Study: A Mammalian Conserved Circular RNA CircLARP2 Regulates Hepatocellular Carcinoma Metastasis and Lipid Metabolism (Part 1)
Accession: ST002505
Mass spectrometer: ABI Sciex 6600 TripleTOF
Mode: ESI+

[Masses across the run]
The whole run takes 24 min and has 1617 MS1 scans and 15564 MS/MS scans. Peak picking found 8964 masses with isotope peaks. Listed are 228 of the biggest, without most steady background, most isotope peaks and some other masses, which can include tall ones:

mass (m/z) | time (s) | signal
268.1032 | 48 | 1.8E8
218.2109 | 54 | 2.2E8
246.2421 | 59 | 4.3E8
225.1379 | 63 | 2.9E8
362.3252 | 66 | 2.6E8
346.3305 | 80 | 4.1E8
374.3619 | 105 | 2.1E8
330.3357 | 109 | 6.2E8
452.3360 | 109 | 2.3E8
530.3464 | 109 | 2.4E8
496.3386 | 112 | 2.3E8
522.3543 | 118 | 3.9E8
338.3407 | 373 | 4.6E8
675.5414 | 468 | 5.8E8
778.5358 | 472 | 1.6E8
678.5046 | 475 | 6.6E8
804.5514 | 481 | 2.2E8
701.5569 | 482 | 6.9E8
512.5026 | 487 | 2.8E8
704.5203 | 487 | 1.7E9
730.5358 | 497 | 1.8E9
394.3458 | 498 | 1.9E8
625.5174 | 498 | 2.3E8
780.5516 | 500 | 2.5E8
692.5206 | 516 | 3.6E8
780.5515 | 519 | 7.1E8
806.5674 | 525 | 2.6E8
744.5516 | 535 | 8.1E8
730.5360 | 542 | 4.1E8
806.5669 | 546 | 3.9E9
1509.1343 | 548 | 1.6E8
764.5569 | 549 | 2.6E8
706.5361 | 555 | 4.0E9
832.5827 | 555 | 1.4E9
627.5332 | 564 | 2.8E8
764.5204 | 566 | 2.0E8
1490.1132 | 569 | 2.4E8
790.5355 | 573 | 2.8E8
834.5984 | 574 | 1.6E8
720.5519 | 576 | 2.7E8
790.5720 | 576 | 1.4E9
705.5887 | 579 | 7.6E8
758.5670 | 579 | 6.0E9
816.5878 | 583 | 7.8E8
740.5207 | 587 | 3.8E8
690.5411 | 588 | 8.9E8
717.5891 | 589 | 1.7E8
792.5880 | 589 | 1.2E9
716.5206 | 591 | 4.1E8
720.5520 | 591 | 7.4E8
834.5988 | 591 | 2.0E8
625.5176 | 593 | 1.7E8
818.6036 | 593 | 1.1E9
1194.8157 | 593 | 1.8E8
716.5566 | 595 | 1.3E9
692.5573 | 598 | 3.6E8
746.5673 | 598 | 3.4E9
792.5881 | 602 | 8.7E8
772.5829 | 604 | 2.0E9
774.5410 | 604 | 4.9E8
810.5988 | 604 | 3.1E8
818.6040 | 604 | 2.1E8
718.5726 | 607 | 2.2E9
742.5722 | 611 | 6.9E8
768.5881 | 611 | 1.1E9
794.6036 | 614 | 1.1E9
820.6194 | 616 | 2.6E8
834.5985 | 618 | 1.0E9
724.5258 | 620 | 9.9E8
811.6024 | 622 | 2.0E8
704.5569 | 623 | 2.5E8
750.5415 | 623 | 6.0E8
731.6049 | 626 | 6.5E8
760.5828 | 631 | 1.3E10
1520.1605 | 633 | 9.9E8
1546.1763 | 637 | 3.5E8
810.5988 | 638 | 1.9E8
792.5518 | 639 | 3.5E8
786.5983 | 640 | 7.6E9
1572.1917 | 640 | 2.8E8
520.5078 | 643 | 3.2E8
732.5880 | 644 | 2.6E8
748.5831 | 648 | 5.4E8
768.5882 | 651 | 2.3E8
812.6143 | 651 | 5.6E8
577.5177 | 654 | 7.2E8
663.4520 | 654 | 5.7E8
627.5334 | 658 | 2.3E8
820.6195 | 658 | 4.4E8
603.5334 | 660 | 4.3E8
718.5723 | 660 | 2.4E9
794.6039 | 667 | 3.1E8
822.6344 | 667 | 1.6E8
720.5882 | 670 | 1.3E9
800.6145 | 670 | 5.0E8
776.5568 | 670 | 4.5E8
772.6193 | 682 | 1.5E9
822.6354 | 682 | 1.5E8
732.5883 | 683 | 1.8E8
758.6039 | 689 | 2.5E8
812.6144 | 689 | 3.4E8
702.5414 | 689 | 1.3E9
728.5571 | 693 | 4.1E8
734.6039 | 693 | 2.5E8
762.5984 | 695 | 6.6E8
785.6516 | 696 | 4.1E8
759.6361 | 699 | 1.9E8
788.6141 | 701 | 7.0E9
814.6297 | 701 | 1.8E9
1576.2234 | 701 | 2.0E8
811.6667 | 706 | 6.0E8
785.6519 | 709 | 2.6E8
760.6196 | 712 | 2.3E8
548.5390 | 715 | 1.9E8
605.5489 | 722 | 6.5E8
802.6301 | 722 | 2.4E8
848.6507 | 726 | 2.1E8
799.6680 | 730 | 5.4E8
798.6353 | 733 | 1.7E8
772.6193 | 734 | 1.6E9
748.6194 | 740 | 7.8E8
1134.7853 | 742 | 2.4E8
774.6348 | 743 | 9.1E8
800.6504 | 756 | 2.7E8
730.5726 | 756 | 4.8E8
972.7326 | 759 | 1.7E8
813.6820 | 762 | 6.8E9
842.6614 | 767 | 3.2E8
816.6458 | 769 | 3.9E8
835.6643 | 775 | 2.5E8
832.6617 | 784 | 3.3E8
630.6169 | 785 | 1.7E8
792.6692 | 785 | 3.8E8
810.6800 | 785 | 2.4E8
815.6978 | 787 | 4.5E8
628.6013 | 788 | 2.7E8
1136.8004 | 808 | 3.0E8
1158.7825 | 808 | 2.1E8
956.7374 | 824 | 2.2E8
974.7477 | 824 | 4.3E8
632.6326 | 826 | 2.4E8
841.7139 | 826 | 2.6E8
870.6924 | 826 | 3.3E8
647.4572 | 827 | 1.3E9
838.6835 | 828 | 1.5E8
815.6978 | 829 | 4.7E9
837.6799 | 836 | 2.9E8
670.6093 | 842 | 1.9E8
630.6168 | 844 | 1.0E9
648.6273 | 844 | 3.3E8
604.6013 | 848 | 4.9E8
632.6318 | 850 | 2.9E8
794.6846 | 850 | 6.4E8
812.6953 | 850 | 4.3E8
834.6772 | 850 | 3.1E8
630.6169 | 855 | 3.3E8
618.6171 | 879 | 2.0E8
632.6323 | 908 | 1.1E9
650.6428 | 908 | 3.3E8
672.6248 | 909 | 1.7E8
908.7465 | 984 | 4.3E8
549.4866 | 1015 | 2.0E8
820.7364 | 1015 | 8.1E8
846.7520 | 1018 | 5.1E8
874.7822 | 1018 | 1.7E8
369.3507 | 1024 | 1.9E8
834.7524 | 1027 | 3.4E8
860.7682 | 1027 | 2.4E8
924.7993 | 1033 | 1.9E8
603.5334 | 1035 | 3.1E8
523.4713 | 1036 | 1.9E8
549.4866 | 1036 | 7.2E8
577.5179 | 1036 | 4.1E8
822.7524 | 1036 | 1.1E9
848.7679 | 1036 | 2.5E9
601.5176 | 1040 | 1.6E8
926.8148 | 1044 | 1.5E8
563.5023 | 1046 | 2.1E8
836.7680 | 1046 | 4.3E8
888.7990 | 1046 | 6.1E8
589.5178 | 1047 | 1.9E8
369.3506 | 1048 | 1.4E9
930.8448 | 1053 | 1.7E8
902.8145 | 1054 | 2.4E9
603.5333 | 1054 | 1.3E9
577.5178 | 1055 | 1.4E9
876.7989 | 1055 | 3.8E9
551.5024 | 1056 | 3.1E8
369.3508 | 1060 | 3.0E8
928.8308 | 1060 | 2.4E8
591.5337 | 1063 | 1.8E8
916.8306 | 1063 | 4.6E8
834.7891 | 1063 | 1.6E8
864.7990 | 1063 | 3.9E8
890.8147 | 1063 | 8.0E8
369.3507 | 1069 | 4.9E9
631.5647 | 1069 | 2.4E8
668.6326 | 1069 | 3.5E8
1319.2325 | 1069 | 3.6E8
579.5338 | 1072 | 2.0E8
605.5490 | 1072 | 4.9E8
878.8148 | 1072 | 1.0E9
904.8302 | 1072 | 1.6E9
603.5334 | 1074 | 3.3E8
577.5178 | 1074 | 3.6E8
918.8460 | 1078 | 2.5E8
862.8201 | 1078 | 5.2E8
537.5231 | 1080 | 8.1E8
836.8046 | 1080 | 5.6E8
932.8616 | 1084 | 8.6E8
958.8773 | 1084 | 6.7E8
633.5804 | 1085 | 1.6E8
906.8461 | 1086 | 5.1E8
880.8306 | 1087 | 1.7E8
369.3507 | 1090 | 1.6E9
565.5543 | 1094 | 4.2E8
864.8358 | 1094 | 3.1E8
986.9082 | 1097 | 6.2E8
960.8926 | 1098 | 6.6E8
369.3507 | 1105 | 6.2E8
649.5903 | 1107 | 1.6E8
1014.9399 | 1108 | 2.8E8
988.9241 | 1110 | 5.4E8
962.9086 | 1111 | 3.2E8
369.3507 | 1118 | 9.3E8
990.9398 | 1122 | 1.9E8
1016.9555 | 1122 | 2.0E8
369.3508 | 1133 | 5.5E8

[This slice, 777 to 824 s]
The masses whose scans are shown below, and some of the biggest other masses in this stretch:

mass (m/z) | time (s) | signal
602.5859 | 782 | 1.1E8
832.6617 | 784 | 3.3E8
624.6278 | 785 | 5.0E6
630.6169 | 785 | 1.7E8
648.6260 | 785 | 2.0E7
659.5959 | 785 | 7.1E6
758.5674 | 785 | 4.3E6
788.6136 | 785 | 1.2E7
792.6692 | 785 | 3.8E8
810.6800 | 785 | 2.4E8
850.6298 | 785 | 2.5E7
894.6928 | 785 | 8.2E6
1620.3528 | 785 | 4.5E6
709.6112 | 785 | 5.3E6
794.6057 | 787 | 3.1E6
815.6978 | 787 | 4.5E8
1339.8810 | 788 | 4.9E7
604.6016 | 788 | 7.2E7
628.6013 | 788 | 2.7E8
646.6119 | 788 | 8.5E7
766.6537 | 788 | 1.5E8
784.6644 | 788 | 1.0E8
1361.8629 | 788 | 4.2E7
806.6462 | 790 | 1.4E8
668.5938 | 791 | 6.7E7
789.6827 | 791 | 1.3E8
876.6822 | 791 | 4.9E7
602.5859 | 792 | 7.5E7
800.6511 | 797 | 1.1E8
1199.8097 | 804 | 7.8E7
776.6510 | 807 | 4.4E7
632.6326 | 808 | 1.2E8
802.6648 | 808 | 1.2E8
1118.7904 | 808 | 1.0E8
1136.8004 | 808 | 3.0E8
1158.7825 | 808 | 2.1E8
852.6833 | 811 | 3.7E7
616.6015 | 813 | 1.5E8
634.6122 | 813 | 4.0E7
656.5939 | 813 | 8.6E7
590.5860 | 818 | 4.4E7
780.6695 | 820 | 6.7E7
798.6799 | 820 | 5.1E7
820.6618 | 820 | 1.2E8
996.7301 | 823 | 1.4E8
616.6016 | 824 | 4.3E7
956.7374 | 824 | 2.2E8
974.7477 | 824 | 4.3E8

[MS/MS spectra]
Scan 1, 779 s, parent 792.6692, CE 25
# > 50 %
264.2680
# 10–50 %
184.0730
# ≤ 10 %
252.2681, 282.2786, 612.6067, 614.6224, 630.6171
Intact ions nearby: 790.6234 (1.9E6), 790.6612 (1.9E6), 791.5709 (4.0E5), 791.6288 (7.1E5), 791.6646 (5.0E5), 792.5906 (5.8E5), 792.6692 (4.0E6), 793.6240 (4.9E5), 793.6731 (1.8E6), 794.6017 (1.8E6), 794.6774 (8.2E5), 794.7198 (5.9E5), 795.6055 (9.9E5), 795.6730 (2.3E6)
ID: Likely the lipid HexCer 42:2;O2 (C48H91NO8, [M+H-H2O]+). Estimated probability 0.72.
Fragment ions: 252.2681 C17H34N+; 264.2680 C18H34N+; 282.2786 C18H36NO+; 612.6067 C42H78NO+; 614.6224 C42H80NO+; 630.6171 C42H80NO2+

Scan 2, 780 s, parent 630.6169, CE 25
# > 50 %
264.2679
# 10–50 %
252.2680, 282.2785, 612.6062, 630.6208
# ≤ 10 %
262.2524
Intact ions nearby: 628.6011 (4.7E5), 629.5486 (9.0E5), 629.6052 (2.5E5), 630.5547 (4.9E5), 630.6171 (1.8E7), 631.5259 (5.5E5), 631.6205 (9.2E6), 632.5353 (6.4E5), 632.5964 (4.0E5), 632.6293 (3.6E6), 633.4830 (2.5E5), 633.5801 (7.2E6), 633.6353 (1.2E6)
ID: The ion is C42H80NO2+. Estimated probability 1.00.
Fragment ions: 252.2680 C17H34N+; 262.2524 C18H32N+; 264.2679 C18H34N+; 282.2785 C18H36NO+; 630.6208 precursor

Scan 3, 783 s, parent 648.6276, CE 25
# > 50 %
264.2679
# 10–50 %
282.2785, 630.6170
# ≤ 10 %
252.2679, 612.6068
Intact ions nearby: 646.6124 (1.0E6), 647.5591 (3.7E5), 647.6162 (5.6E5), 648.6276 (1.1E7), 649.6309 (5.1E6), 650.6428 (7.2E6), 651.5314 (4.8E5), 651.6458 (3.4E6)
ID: Fragments are those of a ceramide. Mass fits Cer 18:1;O2/24:1, C42H81NO3, as [M+H]+. Double-bond positions are not determined.
Fragment ions: 252.2679 C17H34N+; 264.2679 C18H34N+; 282.2785 C18H36NO+; 612.6068 C42H78NO+; 630.6170 C42H80NO2+

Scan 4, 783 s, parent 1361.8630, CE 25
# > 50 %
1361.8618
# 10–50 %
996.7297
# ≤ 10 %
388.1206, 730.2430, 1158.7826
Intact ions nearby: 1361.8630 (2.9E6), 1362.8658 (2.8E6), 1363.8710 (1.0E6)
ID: C68H126N2NaO23+; most likely C68H126N2O23 as [M+Na]+. No structure assigned. Estimated probability 0.86.
Chance of each structure for C68H126N2O23 [M+Na]+: iGb4Cer d18:1/24:0, CCCCCCCCCCCCCC=CC(O)C(COC1OC(CO)C(OC2OC(CO)C(O)C(OC3OC(CO)C(O)C(OC4OC(CO)C(O)C(O)C4NC(C)=O)C3O)C2O)C(O)C1O)NC(=O)CCCCCCCCCCCCCCCCCCCCCCC 0.05; Gb4Cer d18:1/24:0, CCCCCCCCCCCCCC=CC(O)C(COC1OC(CO)C(OC2OC(CO)C(OC3OC(CO)C(O)C(OC4OC(CO)C(O)C(O)C4NC(C)=O)C3O)C(O)C2O)C(O)C1O)NC(=O)CCCCCCCCCCCCCCCCCCCCCCC 0.05; none of these 0.90

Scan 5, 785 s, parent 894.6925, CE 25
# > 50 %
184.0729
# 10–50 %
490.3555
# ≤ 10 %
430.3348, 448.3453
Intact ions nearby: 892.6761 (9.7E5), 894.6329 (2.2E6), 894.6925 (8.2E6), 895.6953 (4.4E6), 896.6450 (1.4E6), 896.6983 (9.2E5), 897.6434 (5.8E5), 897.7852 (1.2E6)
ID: Lipid: PC 44:4 (C52H96NO8P, [M+H]+). Only the total of carbons and double bonds is known.
Fragment ions: 184.0729 C5H15NO4P+

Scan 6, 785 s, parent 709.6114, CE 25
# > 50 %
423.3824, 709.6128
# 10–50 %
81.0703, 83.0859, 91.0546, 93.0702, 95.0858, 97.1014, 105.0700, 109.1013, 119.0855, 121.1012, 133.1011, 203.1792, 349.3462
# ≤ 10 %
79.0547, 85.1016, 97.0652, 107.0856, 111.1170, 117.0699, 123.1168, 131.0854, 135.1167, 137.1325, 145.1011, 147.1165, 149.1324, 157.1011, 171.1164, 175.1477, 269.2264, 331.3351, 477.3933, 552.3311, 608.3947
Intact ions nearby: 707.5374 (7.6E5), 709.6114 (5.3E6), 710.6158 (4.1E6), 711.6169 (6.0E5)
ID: Precursor ion composition C47H81O4+; no structure assigned.
Fragment ions: 79.0547 C6H7+; 81.0703 C6H9+; 83.0859 C6H11+; 85.1016 C6H13+; 91.0546 C7H7+; 93.0702 C7H9+; 95.0858 C7H11+; 97.0652 C6H9O+; 97.1014 C7H13+; 105.0700 C8H9+; 107.0856 C8H11+; 109.1013 C8H13+; 111.1170 C8H15+; 117.0699 C9H9+; 119.0855 C9H11+; 121.1012 C9H13+; 123.1168 C9H15+; 131.0854 C10H11+; 133.1011 C10H13+; 135.1167 C10H15+; 137.1325 C10H17+; 145.1011 C11H13+; 147.1165 C11H15+; 149.1324 C11H17+; 157.1011 C12H13+; 171.1164 C13H15+; 175.1477 C13H19+; 203.1792 C15H23+; 269.2264 C20H29+; 331.3351 C24H43+; 349.3462 C24H45O+; 423.3824 C27H51O3+; 477.3933 C30H53O4+; 709.6128 precursor

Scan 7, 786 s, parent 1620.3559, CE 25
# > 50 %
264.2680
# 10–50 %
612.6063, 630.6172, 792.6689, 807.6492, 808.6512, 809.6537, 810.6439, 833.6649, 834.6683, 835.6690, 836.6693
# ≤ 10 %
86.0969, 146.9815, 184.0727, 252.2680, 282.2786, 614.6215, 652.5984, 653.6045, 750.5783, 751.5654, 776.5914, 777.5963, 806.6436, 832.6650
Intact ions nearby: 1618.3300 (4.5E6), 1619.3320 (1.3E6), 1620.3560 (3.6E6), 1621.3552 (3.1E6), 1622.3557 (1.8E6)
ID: Elutes with scan 1, and together they fit one molecule, C48H91NO8, as [M+H-H2O]+ there and [2M+H]+ here. That would make the ion C96H183N2O16+.

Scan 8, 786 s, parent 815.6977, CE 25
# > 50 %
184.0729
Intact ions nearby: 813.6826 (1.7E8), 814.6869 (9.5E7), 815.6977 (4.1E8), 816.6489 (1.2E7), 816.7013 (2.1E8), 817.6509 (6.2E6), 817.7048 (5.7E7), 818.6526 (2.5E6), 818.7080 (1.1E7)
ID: C47H96N2O6P+; most likely C47H95N2O6P as [M+H]+. No structure assigned. Estimated probability 0.95. Likely class: Sphingolipids.
Fragment ions: 184.0729 C5H15NO4P+

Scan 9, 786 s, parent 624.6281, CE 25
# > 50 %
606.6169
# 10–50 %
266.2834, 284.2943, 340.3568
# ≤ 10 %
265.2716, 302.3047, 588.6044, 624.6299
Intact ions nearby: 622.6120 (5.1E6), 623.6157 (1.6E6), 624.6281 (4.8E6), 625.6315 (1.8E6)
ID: The ion is C40H82NO3+. Estimated probability 1.00. Likely class: Sphingolipids.
Fragment ions: 284.2943 C18H38NO+; 302.3047 C18H40NO2+; 340.3568 C22H46NO+; 606.6169 C40H80NO2+; 624.6299 precursor

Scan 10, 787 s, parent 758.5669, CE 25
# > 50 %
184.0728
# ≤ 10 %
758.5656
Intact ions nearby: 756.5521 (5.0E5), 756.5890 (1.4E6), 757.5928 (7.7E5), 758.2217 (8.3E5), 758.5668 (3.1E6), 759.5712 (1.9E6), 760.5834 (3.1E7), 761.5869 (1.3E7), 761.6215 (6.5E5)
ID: PC 34:2, C42H80NO8P, [M+H]+; phosphatidylcholine by its class-specific fragments. Sum composition; the individual chains are not resolved.
Fragment ions: 184.0728 C5H15NO4P+; 758.5656 precursor

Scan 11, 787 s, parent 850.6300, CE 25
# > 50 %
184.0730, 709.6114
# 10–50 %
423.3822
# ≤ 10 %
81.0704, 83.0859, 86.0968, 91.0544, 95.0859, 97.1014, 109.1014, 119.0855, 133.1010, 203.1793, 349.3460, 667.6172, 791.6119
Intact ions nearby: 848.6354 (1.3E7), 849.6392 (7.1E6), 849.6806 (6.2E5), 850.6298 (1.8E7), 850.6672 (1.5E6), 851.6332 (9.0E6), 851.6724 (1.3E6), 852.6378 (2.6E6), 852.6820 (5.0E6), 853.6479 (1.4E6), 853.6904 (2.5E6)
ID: The ion is C49H89NO8P+. Estimated probability 0.99.
Fragment ions: 81.0704 C6H9+; 83.0859 C6H11+; 86.0968 C5H12N+; 91.0544 C7H7+; 95.0859 C7H11+; 97.1014 C7H13+; 109.1014 C8H13+; 119.0855 C9H11+; 133.1010 C10H13+; 184.0730 C5H15NO4P+; 203.1793 C15H23+; 349.3460 C24H45O+; 423.3822 C27H51O3+; 667.6172 C42H84O3P+

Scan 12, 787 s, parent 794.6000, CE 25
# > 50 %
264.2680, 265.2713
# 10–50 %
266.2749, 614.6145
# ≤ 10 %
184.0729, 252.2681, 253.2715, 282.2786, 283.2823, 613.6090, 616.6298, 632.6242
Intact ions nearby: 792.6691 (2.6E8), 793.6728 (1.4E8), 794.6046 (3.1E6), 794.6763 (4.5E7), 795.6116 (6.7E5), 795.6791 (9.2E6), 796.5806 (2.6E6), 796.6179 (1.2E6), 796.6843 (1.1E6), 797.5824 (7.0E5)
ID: Lipid PC O-36:2 (C44H86NO7P, [M+Na]+); chains and positions are not fixed. Another ion of the same compound would help confirm this. Estimated probability 0.91.
Fragment ions: 252.2681 C17H34N+; 264.2680 C18H34N+; 282.2786 C18H36NO+

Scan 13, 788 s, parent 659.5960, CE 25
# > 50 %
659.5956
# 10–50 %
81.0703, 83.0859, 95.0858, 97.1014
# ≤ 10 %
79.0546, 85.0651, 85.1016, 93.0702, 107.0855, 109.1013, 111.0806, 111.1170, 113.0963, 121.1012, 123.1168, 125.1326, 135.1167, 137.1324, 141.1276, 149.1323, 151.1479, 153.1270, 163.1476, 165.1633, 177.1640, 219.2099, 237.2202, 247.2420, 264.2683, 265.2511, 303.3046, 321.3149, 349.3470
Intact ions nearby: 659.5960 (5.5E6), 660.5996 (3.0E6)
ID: The ion is C43H79O4+. Estimated probability 0.99. Likely class: Glycerolipids.
Fragment ions: 79.0546 C6H7+; 81.0703 C6H9+; 83.0859 C6H11+; 85.0651 C5H9O+; 85.1016 C6H13+; 93.0702 C7H9+; 95.0858 C7H11+; 97.1014 C7H13+; 107.0855 C8H11+; 109.1013 C8H13+; 111.0806 C7H11O+; 111.1170 C8H15+; 113.0963 C7H13O+; 121.1012 C9H13+; 123.1168 C9H15+; 125.1326 C9H17+; 135.1167 C10H15+; 137.1324 C10H17+; 141.1276 C9H17O+; 149.1323 C11H17+; 151.1479 C11H19+; 153.1270 C10H17O+; 163.1476 C12H19+; 165.1633 C12H21+; 177.1640 C13H21+; 247.2420 C18H31+; 303.3046 C22H39+; 321.3149 C22H41O+; 349.3470 C24H45O+; 659.5956 precursor

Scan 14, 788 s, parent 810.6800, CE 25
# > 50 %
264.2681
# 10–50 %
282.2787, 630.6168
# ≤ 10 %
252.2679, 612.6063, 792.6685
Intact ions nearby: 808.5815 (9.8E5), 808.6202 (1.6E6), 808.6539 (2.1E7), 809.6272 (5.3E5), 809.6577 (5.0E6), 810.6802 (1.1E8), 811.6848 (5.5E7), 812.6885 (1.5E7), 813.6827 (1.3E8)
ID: Elutes with scan 1, and together they fit one molecule, C48H91NO8, as [M+H-H2O]+ there and [M+H]+ here. The fragments point to hexosylceramide: HexCer 18:1;O2/24:1, C48H91NO8, [M+H]+. Double-bond positions are not determined.
Fragment ions: 252.2679 C17H34N+; 264.2681 C18H34N+; 282.2787 C18H36NO+; 630.6168 C42H80NO2+

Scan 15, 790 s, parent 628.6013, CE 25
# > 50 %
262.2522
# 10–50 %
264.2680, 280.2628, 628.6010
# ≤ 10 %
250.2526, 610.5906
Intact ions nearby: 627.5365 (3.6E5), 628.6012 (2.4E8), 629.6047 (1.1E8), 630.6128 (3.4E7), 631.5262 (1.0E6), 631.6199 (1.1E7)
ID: C42H78NO2+; most likely C42H79NO3 as [M+H-H2O]+. No structure assigned. Estimated probability 1.00.
Fragment ions: 250.2526 C17H32N+; 262.2522 C18H32N+; 264.2680 C18H34N+; 280.2628 C18H34NO+; 628.6010 precursor

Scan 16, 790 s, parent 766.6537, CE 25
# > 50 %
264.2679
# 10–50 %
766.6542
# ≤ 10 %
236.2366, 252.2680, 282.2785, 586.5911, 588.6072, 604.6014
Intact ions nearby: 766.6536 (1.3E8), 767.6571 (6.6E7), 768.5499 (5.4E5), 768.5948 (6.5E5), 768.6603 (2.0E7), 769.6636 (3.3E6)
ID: C46H88NO7+; most likely C46H89NO8 as [M+H-H2O]+. No structure assigned. Estimated probability 0.99. Likely class: Sphingolipids.
Fragment ions: 236.2366 C16H30N+; 252.2680 C17H34N+; 264.2679 C18H34N+; 282.2785 C18H36NO+; 586.5911 C40H76NO+; 588.6072 C40H78NO+; 604.6014 C40H78NO2+; 766.6542 precursor

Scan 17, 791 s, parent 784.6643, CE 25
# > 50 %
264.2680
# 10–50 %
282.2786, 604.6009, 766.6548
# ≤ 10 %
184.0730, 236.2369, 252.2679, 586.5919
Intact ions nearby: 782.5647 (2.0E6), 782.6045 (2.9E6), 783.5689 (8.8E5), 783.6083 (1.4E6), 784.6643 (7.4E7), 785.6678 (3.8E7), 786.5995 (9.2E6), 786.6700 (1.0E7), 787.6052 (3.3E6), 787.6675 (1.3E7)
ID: Comes out with scan 16, and together they fit one molecule, C46H89NO8, as [M+H-H2O]+ there and [M+H]+ here. Level 3: HexCer 18:1;O2/22:0 | C46H89NO8 | [M+H]+. Double-bond positions are not determined.
Fragment ions: 236.2369 C16H30N+; 252.2679 C17H34N+; 264.2680 C18H34N+; 282.2786 C18H36NO+; 586.5919 C40H76NO+; 766.6548 C46H88NO7+

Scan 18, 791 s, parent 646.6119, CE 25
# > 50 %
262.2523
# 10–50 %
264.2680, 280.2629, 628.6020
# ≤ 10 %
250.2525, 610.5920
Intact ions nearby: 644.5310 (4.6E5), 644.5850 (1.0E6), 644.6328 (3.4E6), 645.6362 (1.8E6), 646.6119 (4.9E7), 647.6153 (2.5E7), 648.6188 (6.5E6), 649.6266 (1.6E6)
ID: Appears at about the same time as scan 15, and together they fit one molecule, C42H79NO3, as [M+H-H2O]+ there and [M+H]+ here. Lipid Cer 42:3;O2 (C42H79NO3, [M+H]+); chains and positions are not fixed. Estimated probability 0.98.
Fragment ions: 250.2525 C17H32N+; 262.2523 C18H32N+; 264.2680 C18H34N+; 280.2629 C18H34NO+; 610.5920 C42H76NO+; 628.6020 C42H78NO2+

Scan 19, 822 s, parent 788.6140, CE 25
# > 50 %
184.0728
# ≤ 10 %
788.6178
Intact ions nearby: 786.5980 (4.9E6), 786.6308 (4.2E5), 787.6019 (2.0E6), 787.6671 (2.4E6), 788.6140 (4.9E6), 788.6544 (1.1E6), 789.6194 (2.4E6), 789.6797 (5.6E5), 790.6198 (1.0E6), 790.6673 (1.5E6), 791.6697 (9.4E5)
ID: phosphatidylcholine; PC 36:1; C44H86NO8P; [M+H]+. Sum composition; the individual chains are not resolved.
Fragment ions: 184.0728 C5H15NO4P+; 788.6178 precursor

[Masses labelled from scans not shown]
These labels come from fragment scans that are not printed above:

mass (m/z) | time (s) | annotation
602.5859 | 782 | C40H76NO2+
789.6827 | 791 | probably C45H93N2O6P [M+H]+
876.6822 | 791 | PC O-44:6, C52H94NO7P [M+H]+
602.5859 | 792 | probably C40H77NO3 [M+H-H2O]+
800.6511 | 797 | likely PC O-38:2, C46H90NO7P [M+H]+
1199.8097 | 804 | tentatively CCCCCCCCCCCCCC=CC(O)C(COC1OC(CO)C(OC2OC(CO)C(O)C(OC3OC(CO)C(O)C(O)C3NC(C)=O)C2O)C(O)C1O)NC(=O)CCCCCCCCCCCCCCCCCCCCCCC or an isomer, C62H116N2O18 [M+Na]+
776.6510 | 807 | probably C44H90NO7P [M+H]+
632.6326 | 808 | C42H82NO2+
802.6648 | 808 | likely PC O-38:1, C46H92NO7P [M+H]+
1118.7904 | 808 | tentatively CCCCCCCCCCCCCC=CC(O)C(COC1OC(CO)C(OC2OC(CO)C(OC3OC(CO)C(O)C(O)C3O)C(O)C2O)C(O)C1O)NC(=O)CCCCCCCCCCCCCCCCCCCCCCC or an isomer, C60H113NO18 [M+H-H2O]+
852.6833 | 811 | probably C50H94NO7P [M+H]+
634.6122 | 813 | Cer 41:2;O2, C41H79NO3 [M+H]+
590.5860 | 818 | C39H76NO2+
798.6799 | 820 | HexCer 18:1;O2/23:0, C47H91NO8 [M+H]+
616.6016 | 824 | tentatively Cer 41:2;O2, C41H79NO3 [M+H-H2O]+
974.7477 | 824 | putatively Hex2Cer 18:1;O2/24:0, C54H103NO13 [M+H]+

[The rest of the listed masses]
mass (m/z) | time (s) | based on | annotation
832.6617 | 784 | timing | probably [M+Na]+ of the molecule that gives 810.6800 (HexCer 18:1;O2/24:1)
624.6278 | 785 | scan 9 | C40H82NO3+
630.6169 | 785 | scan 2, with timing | C42H80NO2+, probably an in-source fragment of the molecule that gives 810.6800 (HexCer 18:1;O2/24:1)
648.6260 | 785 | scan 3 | Cer 18:1;O2/24:1, C42H81NO3 [M+H]+
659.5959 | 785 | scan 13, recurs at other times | C43H79O4+ (perhaps background, or a peak's tail)
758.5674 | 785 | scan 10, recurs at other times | PC 34:2, C42H80NO8P [M+H]+ (perhaps background, or a peak's tail)
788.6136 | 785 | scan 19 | PC 36:1, C44H86NO8P [M+H]+
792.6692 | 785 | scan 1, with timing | probably [M+H-H2O]+ of the molecule that gives 810.6800 (HexCer 18:1;O2/24:1)
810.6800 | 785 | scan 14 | HexCer 18:1;O2/24:1, C48H91NO8 [M+H]+
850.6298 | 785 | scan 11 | C49H89NO8P+
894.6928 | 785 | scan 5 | PC 44:4, C52H96NO8P [M+H]+
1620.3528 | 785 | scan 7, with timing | probably [2M+H]+ of the molecule that gives 810.6800 (HexCer 18:1;O2/24:1)
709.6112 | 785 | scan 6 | C47H81O4+
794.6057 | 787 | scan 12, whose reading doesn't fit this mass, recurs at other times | unknown (perhaps background, or a peak's tail)
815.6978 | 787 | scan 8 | probably C47H95N2O6P [M+H]+
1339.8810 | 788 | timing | probably [M+H]+ of the molecule that gives 1361.8629 (C68H126N2O23)
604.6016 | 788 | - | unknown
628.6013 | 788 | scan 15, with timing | probably [M+H-H2O]+ of the molecule that gives 646.6119 (Cer 42:3;O2)
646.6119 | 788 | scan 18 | Cer 42:3;O2, C42H79NO3 [M+H]+
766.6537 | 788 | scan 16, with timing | probably [M+H-H2O]+ of the molecule that gives 784.6644 (HexCer 18:1;O2/22:0)
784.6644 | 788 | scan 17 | HexCer 18:1;O2/22:0, C46H89NO8 [M+H]+
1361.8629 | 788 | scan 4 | probably C68H126N2O23 [M+Na]+
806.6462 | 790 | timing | probably [M+Na]+ of the molecule that gives 784.6644 (HexCer 18:1;O2/22:0)
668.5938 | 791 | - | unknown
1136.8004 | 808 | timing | probably [M+H]+ of the molecule that gives 1118.7904 (C60H113NO18)
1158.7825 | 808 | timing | probably [M+Na]+ of the molecule that gives 1118.7904 (C60H113NO18)
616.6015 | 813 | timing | probably [M+H-H2O]+ of the molecule that gives 634.6122 (Cer 41:2;O2)
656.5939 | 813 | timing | probably [M+Na]+ of the molecule that gives 634.6122 (Cer 41:2;O2)
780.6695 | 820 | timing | probably [M+H-H2O]+ of the molecule that gives 798.6799 (HexCer 18:1;O2/23:0)
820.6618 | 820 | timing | probably [M+Na]+ of the molecule that gives 798.6799 (HexCer 18:1;O2/23:0)
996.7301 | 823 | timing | probably [M+Na]+ of the molecule that gives 974.7477 (putatively Hex2Cer 18:1;O2/24:0)
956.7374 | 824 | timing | probably [M+H-H2O]+ of the molecule that gives 974.7477 (putatively Hex2Cer 18:1;O2/24:0)

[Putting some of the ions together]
- At 785 s, 5 masses probably come from one molecule, HexCer 18:1;O2/24:1 (C48H91NO8): 810.6800 [M+H]+, 832.6617 [M+Na]+, 792.6692 [M+H-H2O]+, 1620.3528 [2M+H]+ and 630.6169 fragment.
- At 788 s, 3 masses probably come from one molecule, HexCer 18:1;O2/22:0 (C46H89NO8): 784.6644 [M+H]+, 806.6462 [M+Na]+ and 766.6537 [M+H-H2O]+.
- At 788 s, 2 masses probably come from one molecule, Cer 42:3;O2 (C42H79NO3): 646.6119 [M+H]+ and 628.6013 [M+H-H2O]+.
- At 788 s, 2 masses probably come from one molecule, C68H126N2O23: 1361.8629 [M+Na]+ and 1339.8810 [M+H]+.
- At 808 s, 3 masses probably come from one molecule, tentatively CCCCCCCCCCCCCC=CC(O)C(COC1OC(CO)C(OC2OC(CO)C(OC3OC(CO)C(O)C(O)C3O)C(O)C2O)C(O)C1O)NC(=O)CCCCCCCCCCCCCCCCCCCCCCC or an isomer (C60H113NO18): 1118.7904 [M+H-H2O]+, 1136.8004 [M+H]+ and 1158.7825 [M+Na]+.
- At 813 s, 3 masses probably come from one molecule, Cer 41:2;O2 (C41H79NO3): 634.6122 [M+H]+, 656.5939 [M+Na]+ and 616.6015 [M+H-H2O]+.
- At 820 s, 3 masses probably come from one molecule, HexCer 18:1;O2/23:0 (C47H91NO8): 798.6799 [M+H]+, 820.6618 [M+Na]+ and 780.6695 [M+H-H2O]+.
- At 824 s, 3 masses probably come from one molecule, putatively Hex2Cer 18:1;O2/24:0 (C54H103NO13): 974.7477 [M+H]+, 996.7301 [M+Na]+ and 956.7374 [M+H-H2O]+.